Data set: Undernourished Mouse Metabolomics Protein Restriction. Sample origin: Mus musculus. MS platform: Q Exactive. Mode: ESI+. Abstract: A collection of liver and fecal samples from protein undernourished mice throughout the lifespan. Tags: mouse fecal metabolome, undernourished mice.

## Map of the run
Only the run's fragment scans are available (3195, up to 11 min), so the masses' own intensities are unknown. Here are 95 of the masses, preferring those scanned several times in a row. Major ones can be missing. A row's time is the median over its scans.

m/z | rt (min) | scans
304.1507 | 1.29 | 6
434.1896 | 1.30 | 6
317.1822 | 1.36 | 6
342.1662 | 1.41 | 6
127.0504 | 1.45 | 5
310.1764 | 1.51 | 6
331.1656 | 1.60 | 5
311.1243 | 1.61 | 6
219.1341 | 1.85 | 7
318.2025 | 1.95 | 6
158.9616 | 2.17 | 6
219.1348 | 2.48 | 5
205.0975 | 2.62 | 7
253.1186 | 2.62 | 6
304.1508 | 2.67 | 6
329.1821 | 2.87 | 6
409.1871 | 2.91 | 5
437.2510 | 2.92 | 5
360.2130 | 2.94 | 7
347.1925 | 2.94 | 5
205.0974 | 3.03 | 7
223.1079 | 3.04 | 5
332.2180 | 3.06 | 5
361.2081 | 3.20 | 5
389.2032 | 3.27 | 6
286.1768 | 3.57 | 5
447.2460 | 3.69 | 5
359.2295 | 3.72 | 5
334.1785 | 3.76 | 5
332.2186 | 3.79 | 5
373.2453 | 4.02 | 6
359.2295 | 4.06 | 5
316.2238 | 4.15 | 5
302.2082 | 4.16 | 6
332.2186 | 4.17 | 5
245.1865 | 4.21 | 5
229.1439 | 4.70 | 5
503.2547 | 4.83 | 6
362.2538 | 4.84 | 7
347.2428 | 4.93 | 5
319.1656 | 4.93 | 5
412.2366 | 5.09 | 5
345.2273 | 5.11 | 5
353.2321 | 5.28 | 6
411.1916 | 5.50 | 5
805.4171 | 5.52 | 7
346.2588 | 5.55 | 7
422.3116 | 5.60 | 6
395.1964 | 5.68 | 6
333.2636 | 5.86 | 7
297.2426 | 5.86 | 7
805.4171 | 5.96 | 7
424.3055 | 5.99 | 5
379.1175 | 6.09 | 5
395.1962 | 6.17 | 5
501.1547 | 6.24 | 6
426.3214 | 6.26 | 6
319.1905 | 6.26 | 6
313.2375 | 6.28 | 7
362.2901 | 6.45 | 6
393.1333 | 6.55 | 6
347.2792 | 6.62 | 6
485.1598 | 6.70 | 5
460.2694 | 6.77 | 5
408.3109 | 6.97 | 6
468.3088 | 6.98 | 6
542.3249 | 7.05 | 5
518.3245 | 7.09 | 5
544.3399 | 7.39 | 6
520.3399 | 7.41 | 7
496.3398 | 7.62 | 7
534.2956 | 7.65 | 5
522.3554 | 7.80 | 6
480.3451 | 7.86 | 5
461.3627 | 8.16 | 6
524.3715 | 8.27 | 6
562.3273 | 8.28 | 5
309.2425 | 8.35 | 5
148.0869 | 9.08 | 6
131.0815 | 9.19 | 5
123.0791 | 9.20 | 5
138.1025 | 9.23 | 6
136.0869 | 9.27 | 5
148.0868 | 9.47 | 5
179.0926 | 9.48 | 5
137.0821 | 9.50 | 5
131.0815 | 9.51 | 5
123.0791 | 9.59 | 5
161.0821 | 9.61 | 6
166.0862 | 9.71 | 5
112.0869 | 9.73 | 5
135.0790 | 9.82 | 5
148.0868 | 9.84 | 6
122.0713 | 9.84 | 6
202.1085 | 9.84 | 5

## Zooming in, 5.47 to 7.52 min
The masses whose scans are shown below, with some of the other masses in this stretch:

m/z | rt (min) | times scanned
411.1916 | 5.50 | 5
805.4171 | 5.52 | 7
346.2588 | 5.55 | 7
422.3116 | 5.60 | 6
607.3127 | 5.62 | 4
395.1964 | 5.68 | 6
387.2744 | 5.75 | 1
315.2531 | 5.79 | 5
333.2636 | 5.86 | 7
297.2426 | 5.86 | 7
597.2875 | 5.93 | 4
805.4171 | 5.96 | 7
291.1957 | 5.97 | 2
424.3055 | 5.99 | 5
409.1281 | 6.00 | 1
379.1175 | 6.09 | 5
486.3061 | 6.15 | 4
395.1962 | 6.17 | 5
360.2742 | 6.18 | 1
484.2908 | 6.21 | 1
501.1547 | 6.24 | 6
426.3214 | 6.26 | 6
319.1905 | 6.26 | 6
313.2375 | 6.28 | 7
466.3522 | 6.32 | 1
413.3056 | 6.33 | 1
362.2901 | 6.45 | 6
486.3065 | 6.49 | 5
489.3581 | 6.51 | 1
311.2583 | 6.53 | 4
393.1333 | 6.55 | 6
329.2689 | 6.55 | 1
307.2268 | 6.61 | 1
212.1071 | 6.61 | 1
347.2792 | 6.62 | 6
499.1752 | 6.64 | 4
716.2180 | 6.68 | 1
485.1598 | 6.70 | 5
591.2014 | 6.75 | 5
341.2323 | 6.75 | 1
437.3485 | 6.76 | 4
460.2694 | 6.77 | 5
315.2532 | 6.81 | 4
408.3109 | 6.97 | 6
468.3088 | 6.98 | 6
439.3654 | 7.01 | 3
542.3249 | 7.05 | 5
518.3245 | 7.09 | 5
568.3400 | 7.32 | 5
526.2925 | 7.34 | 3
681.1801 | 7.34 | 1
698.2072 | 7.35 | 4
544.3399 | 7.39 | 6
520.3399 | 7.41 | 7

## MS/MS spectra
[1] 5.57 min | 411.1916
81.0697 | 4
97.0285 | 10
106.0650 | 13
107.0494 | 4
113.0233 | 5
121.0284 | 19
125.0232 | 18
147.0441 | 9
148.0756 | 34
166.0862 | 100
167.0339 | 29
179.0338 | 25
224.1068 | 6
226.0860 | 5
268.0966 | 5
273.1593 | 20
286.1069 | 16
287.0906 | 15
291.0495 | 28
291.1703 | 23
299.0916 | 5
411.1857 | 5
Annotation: C23H27N2O5+; most likely C23H26N2O5 as [M+H]+. No structure assigned.
Fragment ions:
- m/z 299.0916 C17H15O5+ loss of C6H12N2
- m/z 291.1703 C16H23N2O3+ loss of C7H4O2
- m/z 287.0906 C16H15O5+ loss of C7H12N2
- m/z 286.1069 C16H16NO4+ loss of C7H11NO
- m/z 273.1593 C16H21N2O2+ loss of C7H6O3
- m/z 268.0966 C16H14NO3+ loss of C7H13NO2
- m/z 226.0860 C14H12NO2+ loss of C9H15NO3
- m/z 224.1068 C15H14NO+ loss of C8H13NO4
- m/z 179.0338 C9H7O4+
- m/z 167.0339 C8H7O4+
- m/z 166.0862 C9H12NO2+
- m/z 148.0756 C9H10NO+
- m/z 147.0441 C9H7O2+
- m/z 125.0232 C6H5O3+
- m/z 121.0284 C7H5O2+
- m/z 113.0233 C5H5O3+
- m/z 107.0494 C7H7O+
- m/z 106.0650 C7H8N+
- m/z 97.0285 C5H5O2+
- m/z 81.0697 C6H9+

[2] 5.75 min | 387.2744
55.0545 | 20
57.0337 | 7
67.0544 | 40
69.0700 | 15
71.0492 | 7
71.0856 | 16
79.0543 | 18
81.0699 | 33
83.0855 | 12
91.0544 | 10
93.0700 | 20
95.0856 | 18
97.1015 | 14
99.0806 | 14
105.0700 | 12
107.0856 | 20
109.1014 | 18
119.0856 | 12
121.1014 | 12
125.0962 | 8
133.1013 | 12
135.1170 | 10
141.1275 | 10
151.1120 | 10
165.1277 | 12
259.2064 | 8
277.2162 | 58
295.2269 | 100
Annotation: Level 3: related to MG 18:3, with +H2O2 (+34.0055 Da). Formula C21H38O6, [M+H]+. The formula is firmer than the structure.
Fragment ions:
- m/z 295.2269 C18H31O3+ loss of C3H8O3
- m/z 277.2162 C18H29O2+
- m/z 135.1170 C10H15+
- m/z 133.1013 C10H13+
- m/z 121.1014 C9H13+
- m/z 119.0856 C9H11+
- m/z 109.1014 C8H13+
- m/z 107.0856 C8H11+
- m/z 105.0700 C8H9+
- m/z 99.0806 C6H11O+
- m/z 97.1015 C7H13+
- m/z 95.0856 C7H11+
- m/z 93.0700 C7H9+
- m/z 91.0544 C7H7+
- m/z 83.0855 C6H11+
- m/z 81.0699 C6H9+
- m/z 79.0543 C6H7+
- m/z 71.0492 C4H7O+
- m/z 69.0700 C5H9+
- m/z 67.0544 C5H7+
- m/z 57.0337 C3H5O+
- m/z 55.0545 C4H7+

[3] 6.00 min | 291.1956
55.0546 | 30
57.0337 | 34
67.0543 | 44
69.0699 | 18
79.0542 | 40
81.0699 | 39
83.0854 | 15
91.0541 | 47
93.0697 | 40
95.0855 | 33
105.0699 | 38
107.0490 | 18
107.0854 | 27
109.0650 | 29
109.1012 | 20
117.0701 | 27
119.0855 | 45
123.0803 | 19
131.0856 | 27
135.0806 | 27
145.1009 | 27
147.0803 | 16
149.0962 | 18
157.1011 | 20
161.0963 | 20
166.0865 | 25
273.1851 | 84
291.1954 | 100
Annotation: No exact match. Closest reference: Prostaglandin A1, CCCCCC(O)C=CC1C=CC(=O)C1CCCCCCC(=O)O ([M+H-H2O]+ 319.2268), shifted by -28.0313 (-C2H4). That gives C18H27O3+. Treat the relationship as a lead only.
Fragment ions:
- m/z 291.1954 C18H27O3+ (precursor)
- m/z 273.1851 C18H25O2+ loss of H2O
- m/z 161.0963 C11H13O+ loss of C7H14O2
- m/z 157.1011 C12H13+ loss of C6H14O3
- m/z 147.0803 C10H11O+ loss of C8H16O2
- m/z 145.1009 C11H13+ loss of C7H14O3
- m/z 135.0806 C9H11O+ loss of C9H16O2
- m/z 131.0856 C10H11+ loss of C8H16O3
- m/z 123.0803 C8H11O+ loss of C10H16O2
- m/z 119.0855 C9H11+ loss of C9H16O3
- m/z 117.0701 C9H9+ loss of C9H18O3
- m/z 109.1012 C8H13+ loss of C10H14O3
- m/z 109.0650 C7H9O+ loss of C11H18O2
- m/z 107.0854 C8H11+ loss of C10H16O3
- m/z 107.0490 C7H7O+ loss of C11H20O2
- m/z 105.0699 C8H9+ loss of C10H18O3
- m/z 95.0855 C7H11+ loss of C11H16O3
- m/z 93.0697 C7H9+ loss of C11H18O3
- m/z 91.0541 C7H7+
- m/z 83.0854 C6H11+
- m/z 81.0699 C6H9+
- m/z 79.0542 C6H7+
- m/z 69.0699 C5H9+
- m/z 67.0543 C5H7+
- m/z 55.0546 C4H7+

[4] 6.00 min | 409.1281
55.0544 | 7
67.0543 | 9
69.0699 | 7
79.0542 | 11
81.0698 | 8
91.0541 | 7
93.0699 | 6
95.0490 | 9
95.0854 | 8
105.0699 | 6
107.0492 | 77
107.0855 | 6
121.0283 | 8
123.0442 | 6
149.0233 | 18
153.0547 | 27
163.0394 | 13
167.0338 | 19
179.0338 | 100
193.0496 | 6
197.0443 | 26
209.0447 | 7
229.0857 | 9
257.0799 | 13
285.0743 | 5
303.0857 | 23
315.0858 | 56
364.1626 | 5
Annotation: C23H21O7+; most likely C23H20O7 as [M+H]+. No structure assigned.
Fragment ions:
- m/z 315.0858 C17H15O6+ loss of C6H6O
- m/z 303.0857 C16H15O6+ loss of C7H6O
- m/z 257.0799 C15H13O4+ loss of C8H8O3
- m/z 229.0857 C14H13O3+ loss of C9H8O4
- m/z 209.0447 C10H9O5+
- m/z 197.0443 C9H9O5+
- m/z 193.0496 C10H9O4+
- m/z 179.0338 C9H7O4+
- m/z 167.0338 C8H7O4+
- m/z 163.0394 C9H7O3+
- m/z 153.0547 C8H9O3+
- m/z 149.0233 C8H5O3+
- m/z 123.0442 C7H7O2+
- m/z 121.0283 C7H5O2+
- m/z 107.0855 C8H11+
- m/z 107.0492 C7H7O+
- m/z 105.0699 C8H9+
- m/z 95.0854 C7H11+
- m/z 95.0490 C6H7O+
- m/z 93.0699 C7H9+
- m/z 91.0541 C7H7+
- m/z 81.0698 C6H9+
- m/z 79.0542 C6H7+
- m/z 69.0699 C5H9+
- m/z 67.0543 C5H7+
- m/z 55.0544 C4H7+

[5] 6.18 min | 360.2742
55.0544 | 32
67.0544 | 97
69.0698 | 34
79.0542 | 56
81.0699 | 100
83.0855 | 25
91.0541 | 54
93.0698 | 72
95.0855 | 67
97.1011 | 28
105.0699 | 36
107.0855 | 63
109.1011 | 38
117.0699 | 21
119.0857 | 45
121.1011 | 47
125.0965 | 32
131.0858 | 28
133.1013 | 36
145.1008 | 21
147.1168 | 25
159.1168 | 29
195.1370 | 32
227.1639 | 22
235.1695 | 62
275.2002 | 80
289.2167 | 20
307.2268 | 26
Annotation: C19H38NO5+; most likely C19H34O5 as [M+NH4]+. No structure assigned.
Fragment ions:
- m/z 307.2268 C19H31O3+ loss of 2 H2O + NH3
- m/z 289.2167 C19H29O2+
- m/z 275.2002 C18H27O2+
- m/z 227.1639 C13H23O3+ loss of C6H15NO2
- m/z 195.1370 C12H19O2+
- m/z 159.1168 C12H15+
- m/z 147.1168 C11H15+
- m/z 145.1008 C11H13+
- m/z 133.1013 C10H13+
- m/z 131.0858 C10H11+
- m/z 125.0965 C8H13O+
- m/z 121.1011 C9H13+
- m/z 119.0857 C9H11+
- m/z 117.0699 C9H9+
- m/z 109.1011 C8H13+
- m/z 107.0855 C8H11+
- m/z 105.0699 C8H9+
- m/z 97.1011 C7H13+
- m/z 95.0855 C7H11+
- m/z 93.0698 C7H9+
- m/z 91.0541 C7H7+
- m/z 83.0855 C6H11+
- m/z 81.0699 C6H9+
- m/z 79.0542 C6H7+
- m/z 69.0698 C5H9+
- m/z 67.0544 C5H7+
- m/z 55.0544 C4H7+

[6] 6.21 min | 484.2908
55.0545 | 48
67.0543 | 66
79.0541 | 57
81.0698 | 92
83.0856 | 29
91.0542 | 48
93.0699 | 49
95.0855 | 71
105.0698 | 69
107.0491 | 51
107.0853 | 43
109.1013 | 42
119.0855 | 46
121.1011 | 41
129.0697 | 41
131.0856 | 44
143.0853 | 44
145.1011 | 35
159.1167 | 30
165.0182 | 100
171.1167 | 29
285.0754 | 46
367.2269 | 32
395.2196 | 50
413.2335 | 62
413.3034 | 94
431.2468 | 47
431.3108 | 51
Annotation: C25H42NO8+; most likely C25H38O8 as [M+NH4]+. No structure assigned.
Fragment ions:
- m/z 413.2335 C25H33O5+
- m/z 367.2269 C24H31O3+
- m/z 171.1167 C13H15+
- m/z 165.0182 C8H5O4+
- m/z 159.1167 C12H15+
- m/z 145.1011 C11H13+
- m/z 143.0853 C11H11+
- m/z 131.0856 C10H11+
- m/z 129.0697 C10H9+
- m/z 121.1011 C9H13+
- m/z 119.0855 C9H11+
- m/z 109.1013 C8H13+
- m/z 107.0853 C8H11+
- m/z 107.0491 C7H7O+
- m/z 105.0698 C8H9+
- m/z 95.0855 C7H11+
- m/z 93.0699 C7H9+
- m/z 91.0542 C7H7+
- m/z 83.0856 C6H11+
- m/z 81.0698 C6H9+
- m/z 79.0541 C6H7+
- m/z 67.0543 C5H7+
- m/z 55.0545 C4H7+

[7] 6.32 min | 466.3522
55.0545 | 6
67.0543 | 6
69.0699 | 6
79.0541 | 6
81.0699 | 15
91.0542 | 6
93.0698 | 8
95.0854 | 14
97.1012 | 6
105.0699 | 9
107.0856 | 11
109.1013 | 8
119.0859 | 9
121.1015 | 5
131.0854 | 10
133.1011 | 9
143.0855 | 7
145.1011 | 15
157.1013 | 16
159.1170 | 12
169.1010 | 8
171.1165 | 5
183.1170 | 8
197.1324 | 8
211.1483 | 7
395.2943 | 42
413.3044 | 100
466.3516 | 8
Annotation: The ion is C27H48NO5+.
Fragment ions:
- m/z 466.3516 C27H48NO5+ (precursor)
- m/z 413.3044 C27H41O3+ loss of 2 H2O + NH3
- m/z 395.2943 C27H39O2+
- m/z 211.1483 C16H19+
- m/z 197.1324 C15H17+
- m/z 183.1170 C14H15+
- m/z 171.1165 C13H15+
- m/z 169.1010 C13H13+
- m/z 159.1170 C12H15+
- m/z 157.1013 C12H13+
- m/z 145.1011 C11H13+
- m/z 143.0855 C11H11+
- m/z 133.1011 C10H13+
- m/z 131.0854 C10H11+
- m/z 121.1015 C9H13+
- m/z 119.0859 C9H11+
- m/z 109.1013 C8H13+
- m/z 107.0856 C8H11+
- m/z 105.0699 C8H9+
- m/z 97.1012 C7H13+
- m/z 95.0854 C7H11+
- m/z 93.0698 C7H9+
- m/z 91.0542 C7H7+
- m/z 81.0699 C6H9+
- m/z 79.0541 C6H7+
- m/z 69.0699 C5H9+
- m/z 67.0543 C5H7+
- m/z 55.0545 C4H7+

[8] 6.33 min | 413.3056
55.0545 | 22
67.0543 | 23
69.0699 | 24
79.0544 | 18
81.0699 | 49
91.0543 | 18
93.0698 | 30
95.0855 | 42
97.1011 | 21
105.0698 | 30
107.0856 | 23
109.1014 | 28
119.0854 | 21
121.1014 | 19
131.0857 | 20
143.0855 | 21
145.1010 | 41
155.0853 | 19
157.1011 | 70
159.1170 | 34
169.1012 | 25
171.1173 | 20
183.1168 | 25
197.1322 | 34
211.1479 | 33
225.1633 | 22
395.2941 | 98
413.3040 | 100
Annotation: The ion is C27H41O3+.
Fragment ions:
- m/z 413.3040 C27H41O3+ (precursor)
- m/z 395.2941 C27H39O2+ loss of H2O
- m/z 225.1633 C17H21+ loss of C10H20O3
- m/z 211.1479 C16H19+
- m/z 197.1322 C15H17+
- m/z 183.1168 C14H15+
- m/z 171.1173 C13H15+
- m/z 169.1012 C13H13+
- m/z 159.1170 C12H15+
- m/z 157.1011 C12H13+
- m/z 155.0853 C12H11+
- m/z 145.1010 C11H13+
- m/z 143.0855 C11H11+
- m/z 131.0857 C10H11+
- m/z 121.1014 C9H13+
- m/z 119.0854 C9H11+
- m/z 109.1014 C8H13+
- m/z 107.0856 C8H11+
- m/z 105.0698 C8H9+
- m/z 97.1011 C7H13+
- m/z 95.0855 C7H11+
- m/z 93.0698 C7H9+
- m/z 91.0543 C7H7+
- m/z 81.0699 C6H9+
- m/z 79.0544 C6H7+
- m/z 69.0699 C5H9+
- m/z 67.0543 C5H7+
- m/z 55.0545 C4H7+

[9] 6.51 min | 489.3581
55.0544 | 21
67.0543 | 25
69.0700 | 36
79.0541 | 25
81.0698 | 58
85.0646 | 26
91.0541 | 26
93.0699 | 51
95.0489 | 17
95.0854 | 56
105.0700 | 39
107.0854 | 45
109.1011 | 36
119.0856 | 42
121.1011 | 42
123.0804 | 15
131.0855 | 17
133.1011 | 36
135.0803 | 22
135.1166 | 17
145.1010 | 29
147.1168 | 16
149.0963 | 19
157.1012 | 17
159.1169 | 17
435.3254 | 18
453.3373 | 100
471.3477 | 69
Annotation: Level 3: related to the [M+H]+ ion of Enoxolone, CC1(C(=O)O)CCC2(C)CCC3(C)C(=C2C1)CC(=O)C1C2(C)CCC(O)C(C)(C)C2CCC13C, with +H2O (+18.0106 Da). Ion formula C30H49O5+. Probably water added: a hydrated form, or a less dehydrated ion of the same compound; the site is not known. The link is tentative.
Fragment ions:
- m/z 159.1169 C12H15+
- m/z 157.1012 C12H13+
- m/z 149.0963 C10H13O+
- m/z 147.1168 C11H15+
- m/z 145.1010 C11H13+
- m/z 135.1166 C10H15+
- m/z 135.0803 C9H11O+
- m/z 133.1011 C10H13+
- m/z 131.0855 C10H11+
- m/z 123.0804 C8H11O+
- m/z 121.1011 C9H13+
- m/z 119.0856 C9H11+
- m/z 109.1011 C8H13+
- m/z 107.0854 C8H11+
- m/z 105.0700 C8H9+
- m/z 95.0854 C7H11+
- m/z 95.0489 C6H7O+
- m/z 93.0699 C7H9+
- m/z 91.0541 C7H7+
- m/z 85.0646 C5H9O+
- m/z 81.0698 C6H9+
- m/z 79.0541 C6H7+
- m/z 69.0700 C5H9+
- m/z 67.0543 C5H7+
- m/z 55.0544 C4H7+

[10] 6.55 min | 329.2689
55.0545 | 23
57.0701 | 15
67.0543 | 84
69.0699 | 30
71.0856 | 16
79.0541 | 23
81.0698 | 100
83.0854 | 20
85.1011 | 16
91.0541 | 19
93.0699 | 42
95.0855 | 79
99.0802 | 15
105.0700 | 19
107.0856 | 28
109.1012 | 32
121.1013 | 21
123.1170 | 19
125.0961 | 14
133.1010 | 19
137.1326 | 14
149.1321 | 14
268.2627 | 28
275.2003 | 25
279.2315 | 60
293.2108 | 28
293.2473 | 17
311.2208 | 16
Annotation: C19H37O4+; most likely C19H36O4 as [M+H]+. No structure assigned.
Fragment ions:
- m/z 293.2473 C19H33O2+ loss of 2 H2O
- m/z 279.2315 C18H31O2+
- m/z 149.1321 C11H17+
- m/z 137.1326 C10H17+ loss of C9H20O4
- m/z 133.1010 C10H13+
- m/z 125.0961 C8H13O+
- m/z 123.1170 C9H15+
- m/z 121.1013 C9H13+
- m/z 109.1012 C8H13+
- m/z 107.0856 C8H11+
- m/z 105.0700 C8H9+
- m/z 99.0802 C6H11O+
- m/z 95.0855 C7H11+
- m/z 93.0699 C7H9+
- m/z 91.0541 C7H7+
- m/z 85.1011 C6H13+
- m/z 83.0854 C6H11+
- m/z 81.0698 C6H9+
- m/z 79.0541 C6H7+
- m/z 71.0856 C5H11+
- m/z 69.0699 C5H9+
- m/z 67.0543 C5H7+
- m/z 57.0701 C4H9+
- m/z 55.0545 C4H7+

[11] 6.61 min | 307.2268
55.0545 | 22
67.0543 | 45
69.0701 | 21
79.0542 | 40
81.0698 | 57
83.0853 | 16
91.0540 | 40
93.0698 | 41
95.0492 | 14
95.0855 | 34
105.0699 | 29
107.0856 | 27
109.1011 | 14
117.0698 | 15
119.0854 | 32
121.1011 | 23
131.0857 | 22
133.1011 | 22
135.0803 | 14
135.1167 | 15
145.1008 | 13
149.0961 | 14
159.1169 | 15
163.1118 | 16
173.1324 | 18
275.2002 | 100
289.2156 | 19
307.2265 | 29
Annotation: The ion is C19H31O3+.
Fragment ions:
- m/z 307.2265 C19H31O3+ (precursor)
- m/z 289.2156 C19H29O2+ loss of H2O
- m/z 275.2002 C18H27O2+ loss of CH4O
- m/z 173.1324 C13H17+ loss of C6H14O3
- m/z 163.1118 C11H15O+ loss of C8H16O2
- m/z 159.1169 C12H15+ loss of C7H16O3
- m/z 149.0961 C10H13O+ loss of C9H18O2
- m/z 145.1008 C11H13+ loss of C8H18O3
- m/z 135.1167 C10H15+ loss of C9H16O3
- m/z 135.0803 C9H11O+ loss of C10H20O2
- m/z 133.1011 C10H13+ loss of C9H18O3
- m/z 131.0857 C10H11+ loss of C9H20O3
- m/z 121.1011 C9H13+ loss of C10H18O3
- m/z 119.0854 C9H11+ loss of C10H20O3
- m/z 117.0698 C9H9+ loss of C10H22O3
- m/z 109.1011 C8H13+ loss of C11H18O3
- m/z 107.0856 C8H11+
- m/z 105.0699 C8H9+
- m/z 95.0855 C7H11+
- m/z 95.0492 C6H7O+
- m/z 93.0698 C7H9+
- m/z 91.0540 C7H7+
- m/z 83.0853 C6H11+
- m/z 81.0698 C6H9+
- m/z 79.0542 C6H7+
- m/z 69.0701 C5H9+
- m/z 67.0543 C5H7+
- m/z 55.0545 C4H7+

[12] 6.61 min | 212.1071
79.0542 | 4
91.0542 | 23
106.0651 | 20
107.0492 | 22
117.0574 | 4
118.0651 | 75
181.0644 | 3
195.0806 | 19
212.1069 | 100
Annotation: The ion is C14H14NO+.
Fragment ions:
- m/z 212.1069 C14H14NO+ (precursor)
- m/z 195.0806 C14H11O+ loss of NH3
- m/z 181.0644 C13H9O+ loss of CH5N
- m/z 118.0651 C8H8N+ loss of C6H6O
- m/z 107.0492 C7H7O+ loss of C7H7N
- m/z 106.0651 C7H8N+ loss of C7H6O
- m/z 91.0542 C7H7+ loss of C7H7NO
- m/z 79.0542 C6H7+ loss of C8H7NO

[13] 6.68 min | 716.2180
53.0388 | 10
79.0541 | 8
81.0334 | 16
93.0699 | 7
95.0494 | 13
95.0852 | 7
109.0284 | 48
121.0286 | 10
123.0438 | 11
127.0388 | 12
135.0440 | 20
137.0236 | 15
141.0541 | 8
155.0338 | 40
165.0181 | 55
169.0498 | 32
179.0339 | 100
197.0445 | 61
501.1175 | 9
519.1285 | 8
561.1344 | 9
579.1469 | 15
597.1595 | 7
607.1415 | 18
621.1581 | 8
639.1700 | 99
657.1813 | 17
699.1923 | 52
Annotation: C34H38NO16+; most likely C34H34O16 as [M+NH4]+. No structure assigned.
Fragment ions:
- m/z 699.1923 C34H35O16+ loss of NH3
- m/z 657.1813 C32H33O15+ loss of C2H5NO
- m/z 639.1700 C32H31O14+ loss of C2H7NO2
- m/z 621.1581 C32H29O13+
- m/z 597.1595 C30H29O13+ loss of C4H9NO3
- m/z 519.1285 C28H23O10+ loss of C6H15NO6
- m/z 197.0445 C9H9O5+
- m/z 179.0339 C9H7O4+
- m/z 169.0498 C8H9O4+
- m/z 165.0181 C8H5O4+
- m/z 155.0338 C7H7O4+
- m/z 141.0541 C7H9O3+
- m/z 137.0236 C7H5O3+
- m/z 135.0440 C8H7O2+
- m/z 127.0388 C6H7O3+
- m/z 123.0438 C7H7O2+
- m/z 121.0286 C7H5O2+
- m/z 109.0284 C6H5O2+
- m/z 95.0852 C7H11+
- m/z 95.0494 C6H7O+
- m/z 93.0699 C7H9+
- m/z 81.0334 C5H5O+
- m/z 79.0541 C6H7+
- m/z 53.0388 C4H5+

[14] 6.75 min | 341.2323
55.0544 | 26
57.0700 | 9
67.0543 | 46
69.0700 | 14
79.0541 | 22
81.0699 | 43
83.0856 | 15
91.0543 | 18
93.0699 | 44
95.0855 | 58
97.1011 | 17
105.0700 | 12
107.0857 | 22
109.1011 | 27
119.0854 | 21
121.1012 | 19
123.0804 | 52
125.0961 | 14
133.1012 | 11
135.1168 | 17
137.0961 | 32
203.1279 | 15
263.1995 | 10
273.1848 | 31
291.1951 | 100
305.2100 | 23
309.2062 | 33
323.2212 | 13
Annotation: The ion is C19H33O5+. Another ion of the same compound would help confirm this.
Fragment ions:
- m/z 323.2212 C19H31O4+ loss of H2O
- m/z 309.2062 C18H29O4+ loss of CH4O
- m/z 305.2100 C19H29O3+ loss of 2 H2O
- m/z 291.1951 C18H27O3+
- m/z 273.1848 C18H25O2+
- m/z 263.1995 C17H27O2+ loss of C2H6O3
- m/z 203.1279 C10H19O4+ loss of C9H14O
- m/z 137.0961 C9H13O+
- m/z 135.1168 C10H15+
- m/z 133.1012 C10H13+
- m/z 125.0961 C8H13O+
- m/z 123.0804 C8H11O+
- m/z 121.1012 C9H13+
- m/z 119.0854 C9H11+
- m/z 109.1011 C8H13+
- m/z 107.0857 C8H11+
- m/z 105.0700 C8H9+
- m/z 97.1011 C7H13+
- m/z 95.0855 C7H11+
- m/z 93.0699 C7H9+
- m/z 91.0543 C7H7+
- m/z 83.0856 C6H11+
- m/z 81.0699 C6H9+
- m/z 79.0541 C6H7+
- m/z 69.0700 C5H9+
- m/z 67.0543 C5H7+
- m/z 57.0700 C4H9+
- m/z 55.0544 C4H7+

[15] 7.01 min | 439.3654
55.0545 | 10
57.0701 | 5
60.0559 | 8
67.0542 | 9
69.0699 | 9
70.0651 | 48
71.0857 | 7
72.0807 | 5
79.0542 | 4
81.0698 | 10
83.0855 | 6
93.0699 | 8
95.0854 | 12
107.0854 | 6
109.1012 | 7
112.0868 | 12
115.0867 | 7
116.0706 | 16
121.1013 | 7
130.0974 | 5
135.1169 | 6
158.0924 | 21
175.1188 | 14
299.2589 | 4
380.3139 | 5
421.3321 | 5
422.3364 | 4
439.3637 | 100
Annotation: A weak lead: FA 18:1 amide of arginine, C24H46N4O3, [M+H]+.
Fragment ions:
- m/z 439.3637 C24H47N4O3+ (precursor)
- m/z 422.3364 C24H44N3O3+ loss of NH3
- m/z 380.3139 C21H40N4O2+•
- m/z 299.2589 C18H35O3+ loss of C6H12N4
- m/z 175.1188 C6H15N4O2+
- m/z 158.0924 C6H12N3O2+
- m/z 135.1169 C10H15+
- m/z 130.0974 C5H12N3O+
- m/z 121.1013 C9H13+
- m/z 116.0706 C5H10NO2+
- m/z 115.0867 C5H11N2O+
- m/z 112.0868 C5H10N3+
- m/z 109.1012 C8H13+
- m/z 107.0854 C8H11+
- m/z 95.0854 C7H11+
- m/z 93.0699 C7H9+
- m/z 83.0855 C6H11+
- m/z 81.0698 C6H9+
- m/z 79.0542 C6H7+
- m/z 72.0807 C4H10N+
- m/z 71.0857 C5H11+
- m/z 70.0651 C4H8N+
- m/z 69.0699 C5H9+
- m/z 67.0542 C5H7+
- m/z 57.0701 C4H9+
- m/z 55.0545 C4H7+

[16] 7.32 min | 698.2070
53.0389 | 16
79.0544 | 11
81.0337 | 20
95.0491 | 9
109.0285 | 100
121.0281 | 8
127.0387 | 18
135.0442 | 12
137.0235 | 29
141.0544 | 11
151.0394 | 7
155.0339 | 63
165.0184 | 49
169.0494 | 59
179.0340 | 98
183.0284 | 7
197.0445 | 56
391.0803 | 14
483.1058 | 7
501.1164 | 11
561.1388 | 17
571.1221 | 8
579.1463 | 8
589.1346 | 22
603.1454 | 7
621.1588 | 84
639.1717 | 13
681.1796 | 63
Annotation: C34H36NO15+; most likely C34H32O15 as [M+NH4]+. No structure assigned.
Chance of each structure for C34H32O15 [M+NH4]+:
- COC(=O)C12Oc3c(c(O)cc(C)c3-c3ccc4c(c3O)C(O)=C3C(=O)CC(C)C(O)C3(C(=O)OC)O4)C(O)=C1C(=O)CCC2OC(C)=O, p=0.06
- COC(=O)C12Oc3cc(C)c(-c4ccc(O)c5c4OC4(C(=O)OC)C(C(=O)CC(C)C4OC(C)=O)C5=O)c(O)c3C(=O)C1C(=O)CCC2O, p=0.06
- not listed, p=0.88
Fragment ions:
- m/z 681.1796 C34H33O15+ loss of NH3
- m/z 639.1717 C32H31O14+ loss of C2H5NO
- m/z 621.1588 C32H29O13+ loss of C2H7NO2
- m/z 589.1346 C31H25O12+
- m/z 571.1221 C31H23O11+
- m/z 561.1388 C30H25O11+ loss of C4H11NO4
- m/z 501.1164 C28H21O9+ loss of C6H15NO6
- m/z 391.0803 C22H15O7+
- m/z 197.0445 C9H9O5+
- m/z 183.0284 C8H7O5+
- m/z 179.0340 C9H7O4+
- m/z 169.0494 C8H9O4+
- m/z 165.0184 C8H5O4+
- m/z 155.0339 C7H7O4+
- m/z 151.0394 C8H7O3+
- m/z 141.0544 C7H9O3+
- m/z 137.0235 C7H5O3+
- m/z 135.0442 C8H7O2+
- m/z 127.0387 C6H7O3+
- m/z 121.0281 C7H5O2+
- m/z 109.0285 C6H5O2+
- m/z 95.0491 C6H7O+
- m/z 81.0337 C5H5O+
- m/z 79.0544 C6H7+
- m/z 53.0389 C4H5+

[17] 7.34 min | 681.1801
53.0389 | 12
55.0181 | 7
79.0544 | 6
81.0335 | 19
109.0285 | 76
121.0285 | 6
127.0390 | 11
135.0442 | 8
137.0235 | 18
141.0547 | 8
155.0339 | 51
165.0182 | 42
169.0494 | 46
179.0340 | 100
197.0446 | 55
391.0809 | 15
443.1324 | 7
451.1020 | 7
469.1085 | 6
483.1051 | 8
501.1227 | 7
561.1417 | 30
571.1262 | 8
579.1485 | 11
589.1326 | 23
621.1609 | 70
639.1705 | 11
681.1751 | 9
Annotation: Comes out with scan 16, and the two masses fit one molecule, C34H32O15, as [M+NH4]+ there and [M+H]+ here. The ion is then C34H33O15+.
Fragment ions:
- m/z 681.1751 C34H33O15+ (precursor)
- m/z 639.1705 C32H31O14+ loss of C2H2O
- m/z 621.1609 C32H29O13+ loss of C2H4O2
- m/z 589.1326 C31H25O12+ loss of C3H8O3
- m/z 579.1485 C30H27O12+ loss of C4H6O3
- m/z 501.1227 C21H25O14+ loss of C13H8O
- m/z 469.1085 C31H17O5+
- m/z 451.1020 C24H19O9+
- m/z 443.1324 C23H23O9+
- m/z 391.0809 C22H15O7+
- m/z 197.0446 C9H9O5+
- m/z 179.0340 C9H7O4+
- m/z 169.0494 C8H9O4+
- m/z 165.0182 C8H5O4+
- m/z 155.0339 C7H7O4+
- m/z 141.0547 C7H9O3+
- m/z 137.0235 C7H5O3+
- m/z 135.0442 C8H7O2+
- m/z 127.0390 C6H7O3+
- m/z 121.0285 C7H5O2+
- m/z 109.0285 C6H5O2+
- m/z 81.0335 C5H5O+
- m/z 79.0544 C6H7+
- m/z 55.0181 C3H3O+
- m/z 53.0389 C4H5+

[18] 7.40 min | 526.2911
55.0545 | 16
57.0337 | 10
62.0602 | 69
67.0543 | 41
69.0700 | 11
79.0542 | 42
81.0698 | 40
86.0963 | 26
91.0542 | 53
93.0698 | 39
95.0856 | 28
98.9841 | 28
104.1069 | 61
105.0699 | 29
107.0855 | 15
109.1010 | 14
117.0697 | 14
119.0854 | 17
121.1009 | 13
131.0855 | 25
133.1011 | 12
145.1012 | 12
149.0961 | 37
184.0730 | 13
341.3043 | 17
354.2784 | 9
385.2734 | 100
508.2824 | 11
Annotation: The ion is C27H45NO7P+.
Fragment ions:
- m/z 508.2824 C27H43NO6P+ loss of H2O
- m/z 385.2734 C25H37O3+ loss of C2H8NO4P
- m/z 354.2784 C24H36NO+ loss of C3H9O6P
- m/z 341.3043 C21H41O3+ loss of C6H4NO4P
- m/z 184.0730 C5H15NO4P+
- m/z 149.0961 C10H13O+
- m/z 145.1012 C11H13+
- m/z 133.1011 C10H13+
- m/z 131.0855 C10H11+
- m/z 121.1009 C9H13+
- m/z 119.0854 C9H11+
- m/z 117.0697 C9H9+
- m/z 109.1010 C8H13+
- m/z 107.0855 C8H11+
- m/z 105.0699 C8H9+
- m/z 104.1069 C5H14NO+
- m/z 98.9841 H4O4P+
- m/z 95.0856 C7H11+
- m/z 93.0698 C7H9+
- m/z 91.0542 C7H7+
- m/z 86.0963 C5H12N+
- m/z 81.0698 C6H9+
- m/z 79.0542 C6H7+
- m/z 69.0700 C5H9+
- m/z 67.0543 C5H7+
- m/z 62.0602 C2H8NO+
- m/z 57.0337 C3H5O+
- m/z 55.0545 C4H7+

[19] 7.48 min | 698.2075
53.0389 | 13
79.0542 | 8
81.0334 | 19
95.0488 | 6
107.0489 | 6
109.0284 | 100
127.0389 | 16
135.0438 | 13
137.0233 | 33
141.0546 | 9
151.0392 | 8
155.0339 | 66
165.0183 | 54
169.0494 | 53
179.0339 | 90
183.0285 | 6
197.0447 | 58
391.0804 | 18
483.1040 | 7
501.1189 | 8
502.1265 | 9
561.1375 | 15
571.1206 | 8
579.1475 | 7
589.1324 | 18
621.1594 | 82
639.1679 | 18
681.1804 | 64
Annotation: C34H36NO15+; most likely C34H32O15 as [M+NH4]+. No structure assigned.
Chance of each structure for C34H32O15 [M+NH4]+:
- COC(=O)C12Oc3c(c(O)cc(C)c3-c3ccc4c(c3O)C(O)=C3C(=O)CC(C)C(O)C3(C(=O)OC)O4)C(O)=C1C(=O)CCC2OC(C)=O, p=0.06
- COC(=O)C12Oc3cc(C)c(-c4ccc(O)c5c4OC4(C(=O)OC)C(C(=O)CC(C)C4OC(C)=O)C5=O)c(O)c3C(=O)C1C(=O)CCC2O, p=0.06
- not listed, p=0.88
Fragment ions:
- m/z 681.1804 C34H33O15+ loss of NH3
- m/z 621.1594 C32H29O13+ loss of C2H7NO2
- m/z 589.1324 C31H25O12+
- m/z 579.1475 C30H27O12+ loss of C4H9NO3
- m/z 561.1375 C30H25O11+ loss of C4H11NO4
- m/z 501.1189 C28H21O9+ loss of C6H15NO6
- m/z 391.0804 C22H15O7+
- m/z 197.0447 C9H9O5+
- m/z 183.0285 C8H7O5+
- m/z 179.0339 C9H7O4+
- m/z 169.0494 C8H9O4+
- m/z 165.0183 C8H5O4+
- m/z 155.0339 C7H7O4+
- m/z 151.0392 C8H7O3+
- m/z 141.0546 C7H9O3+
- m/z 137.0233 C7H5O3+
- m/z 135.0438 C8H7O2+
- m/z 127.0389 C6H7O3+
- m/z 109.0284 C6H5O2+
- m/z 107.0489 C7H7O+
- m/z 95.0488 C6H7O+
- m/z 81.0334 C5H5O+
- m/z 79.0542 C6H7+
- m/z 53.0389 C4H5+

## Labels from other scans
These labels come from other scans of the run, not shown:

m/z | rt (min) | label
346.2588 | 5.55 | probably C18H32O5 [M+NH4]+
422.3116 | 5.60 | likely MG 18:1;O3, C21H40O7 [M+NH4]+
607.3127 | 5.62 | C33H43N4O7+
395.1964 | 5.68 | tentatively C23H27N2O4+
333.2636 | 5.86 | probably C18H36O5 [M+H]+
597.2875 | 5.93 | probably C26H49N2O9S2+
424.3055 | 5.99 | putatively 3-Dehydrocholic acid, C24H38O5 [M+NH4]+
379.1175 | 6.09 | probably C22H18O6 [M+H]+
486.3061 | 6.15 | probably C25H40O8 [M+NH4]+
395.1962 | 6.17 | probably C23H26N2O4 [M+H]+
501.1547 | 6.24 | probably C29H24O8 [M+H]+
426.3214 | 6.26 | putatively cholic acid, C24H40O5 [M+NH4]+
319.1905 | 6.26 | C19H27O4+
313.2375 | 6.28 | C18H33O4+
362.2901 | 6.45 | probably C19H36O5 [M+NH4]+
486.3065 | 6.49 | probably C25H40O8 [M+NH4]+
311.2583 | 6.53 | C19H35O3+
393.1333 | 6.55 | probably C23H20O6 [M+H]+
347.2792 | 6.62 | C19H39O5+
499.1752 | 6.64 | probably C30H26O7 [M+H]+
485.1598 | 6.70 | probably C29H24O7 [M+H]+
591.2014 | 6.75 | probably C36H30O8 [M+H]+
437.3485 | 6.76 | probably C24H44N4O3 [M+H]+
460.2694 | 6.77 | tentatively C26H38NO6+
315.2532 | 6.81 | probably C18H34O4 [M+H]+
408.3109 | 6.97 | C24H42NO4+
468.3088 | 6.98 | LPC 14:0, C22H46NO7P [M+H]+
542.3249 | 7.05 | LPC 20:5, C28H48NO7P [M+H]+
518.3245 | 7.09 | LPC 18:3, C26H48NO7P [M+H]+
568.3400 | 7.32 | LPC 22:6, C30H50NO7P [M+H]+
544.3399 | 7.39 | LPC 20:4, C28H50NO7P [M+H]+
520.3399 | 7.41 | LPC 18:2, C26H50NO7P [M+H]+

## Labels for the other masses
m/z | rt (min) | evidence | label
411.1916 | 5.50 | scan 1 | probably C23H26N2O5 [M+H]+
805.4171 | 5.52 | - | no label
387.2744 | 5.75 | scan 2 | probably C21H38O6 [M+H]+
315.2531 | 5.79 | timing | probably [M+H-H2O]+ of the molecule that gives 333.2636 (C18H36O5)
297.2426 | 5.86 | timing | probably [M+H-2H2O]+ of the molecule that gives 333.2636 (C18H36O5)
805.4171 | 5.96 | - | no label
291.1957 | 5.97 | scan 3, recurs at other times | C18H27O3+ (perhaps background, or a peak's tail)
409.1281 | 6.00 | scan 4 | probably C23H20O7 [M+H]+
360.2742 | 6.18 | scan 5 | probably C19H34O5 [M+NH4]+
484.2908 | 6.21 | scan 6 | probably C25H38O8 [M+NH4]+
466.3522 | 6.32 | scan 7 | C27H48NO5+
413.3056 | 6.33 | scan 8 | C27H41O3+
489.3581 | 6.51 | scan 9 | C30H49O5+
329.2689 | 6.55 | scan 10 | probably C19H36O4 [M+H]+
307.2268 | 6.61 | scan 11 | C19H31O3+
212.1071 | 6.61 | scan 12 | C14H14NO+
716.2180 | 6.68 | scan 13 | probably C34H34O16 [M+NH4]+
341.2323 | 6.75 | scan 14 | probably C19H33O5+
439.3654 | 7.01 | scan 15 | tentatively FA 18:1 amide of arginine, C24H46N4O3 [M+H]+
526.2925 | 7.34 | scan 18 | C27H45NO7P+
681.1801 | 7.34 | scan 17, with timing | probably [M+H]+ of the molecule that gives 698.2072 (C34H32O15)
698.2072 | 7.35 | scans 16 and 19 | probably C34H32O15 [M+NH4]+

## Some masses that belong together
- At 5.86 min, 3 masses probably come from one molecule, C18H36O5: 333.2636 [M+H]+, 315.2531 [M+H-H2O]+ and 297.2426 [M+H-2H2O]+.
- At 7.35 min, 2 masses probably come from one molecule, C34H32O15: 698.2072 [M+NH4]+ and 681.1801 [M+H]+.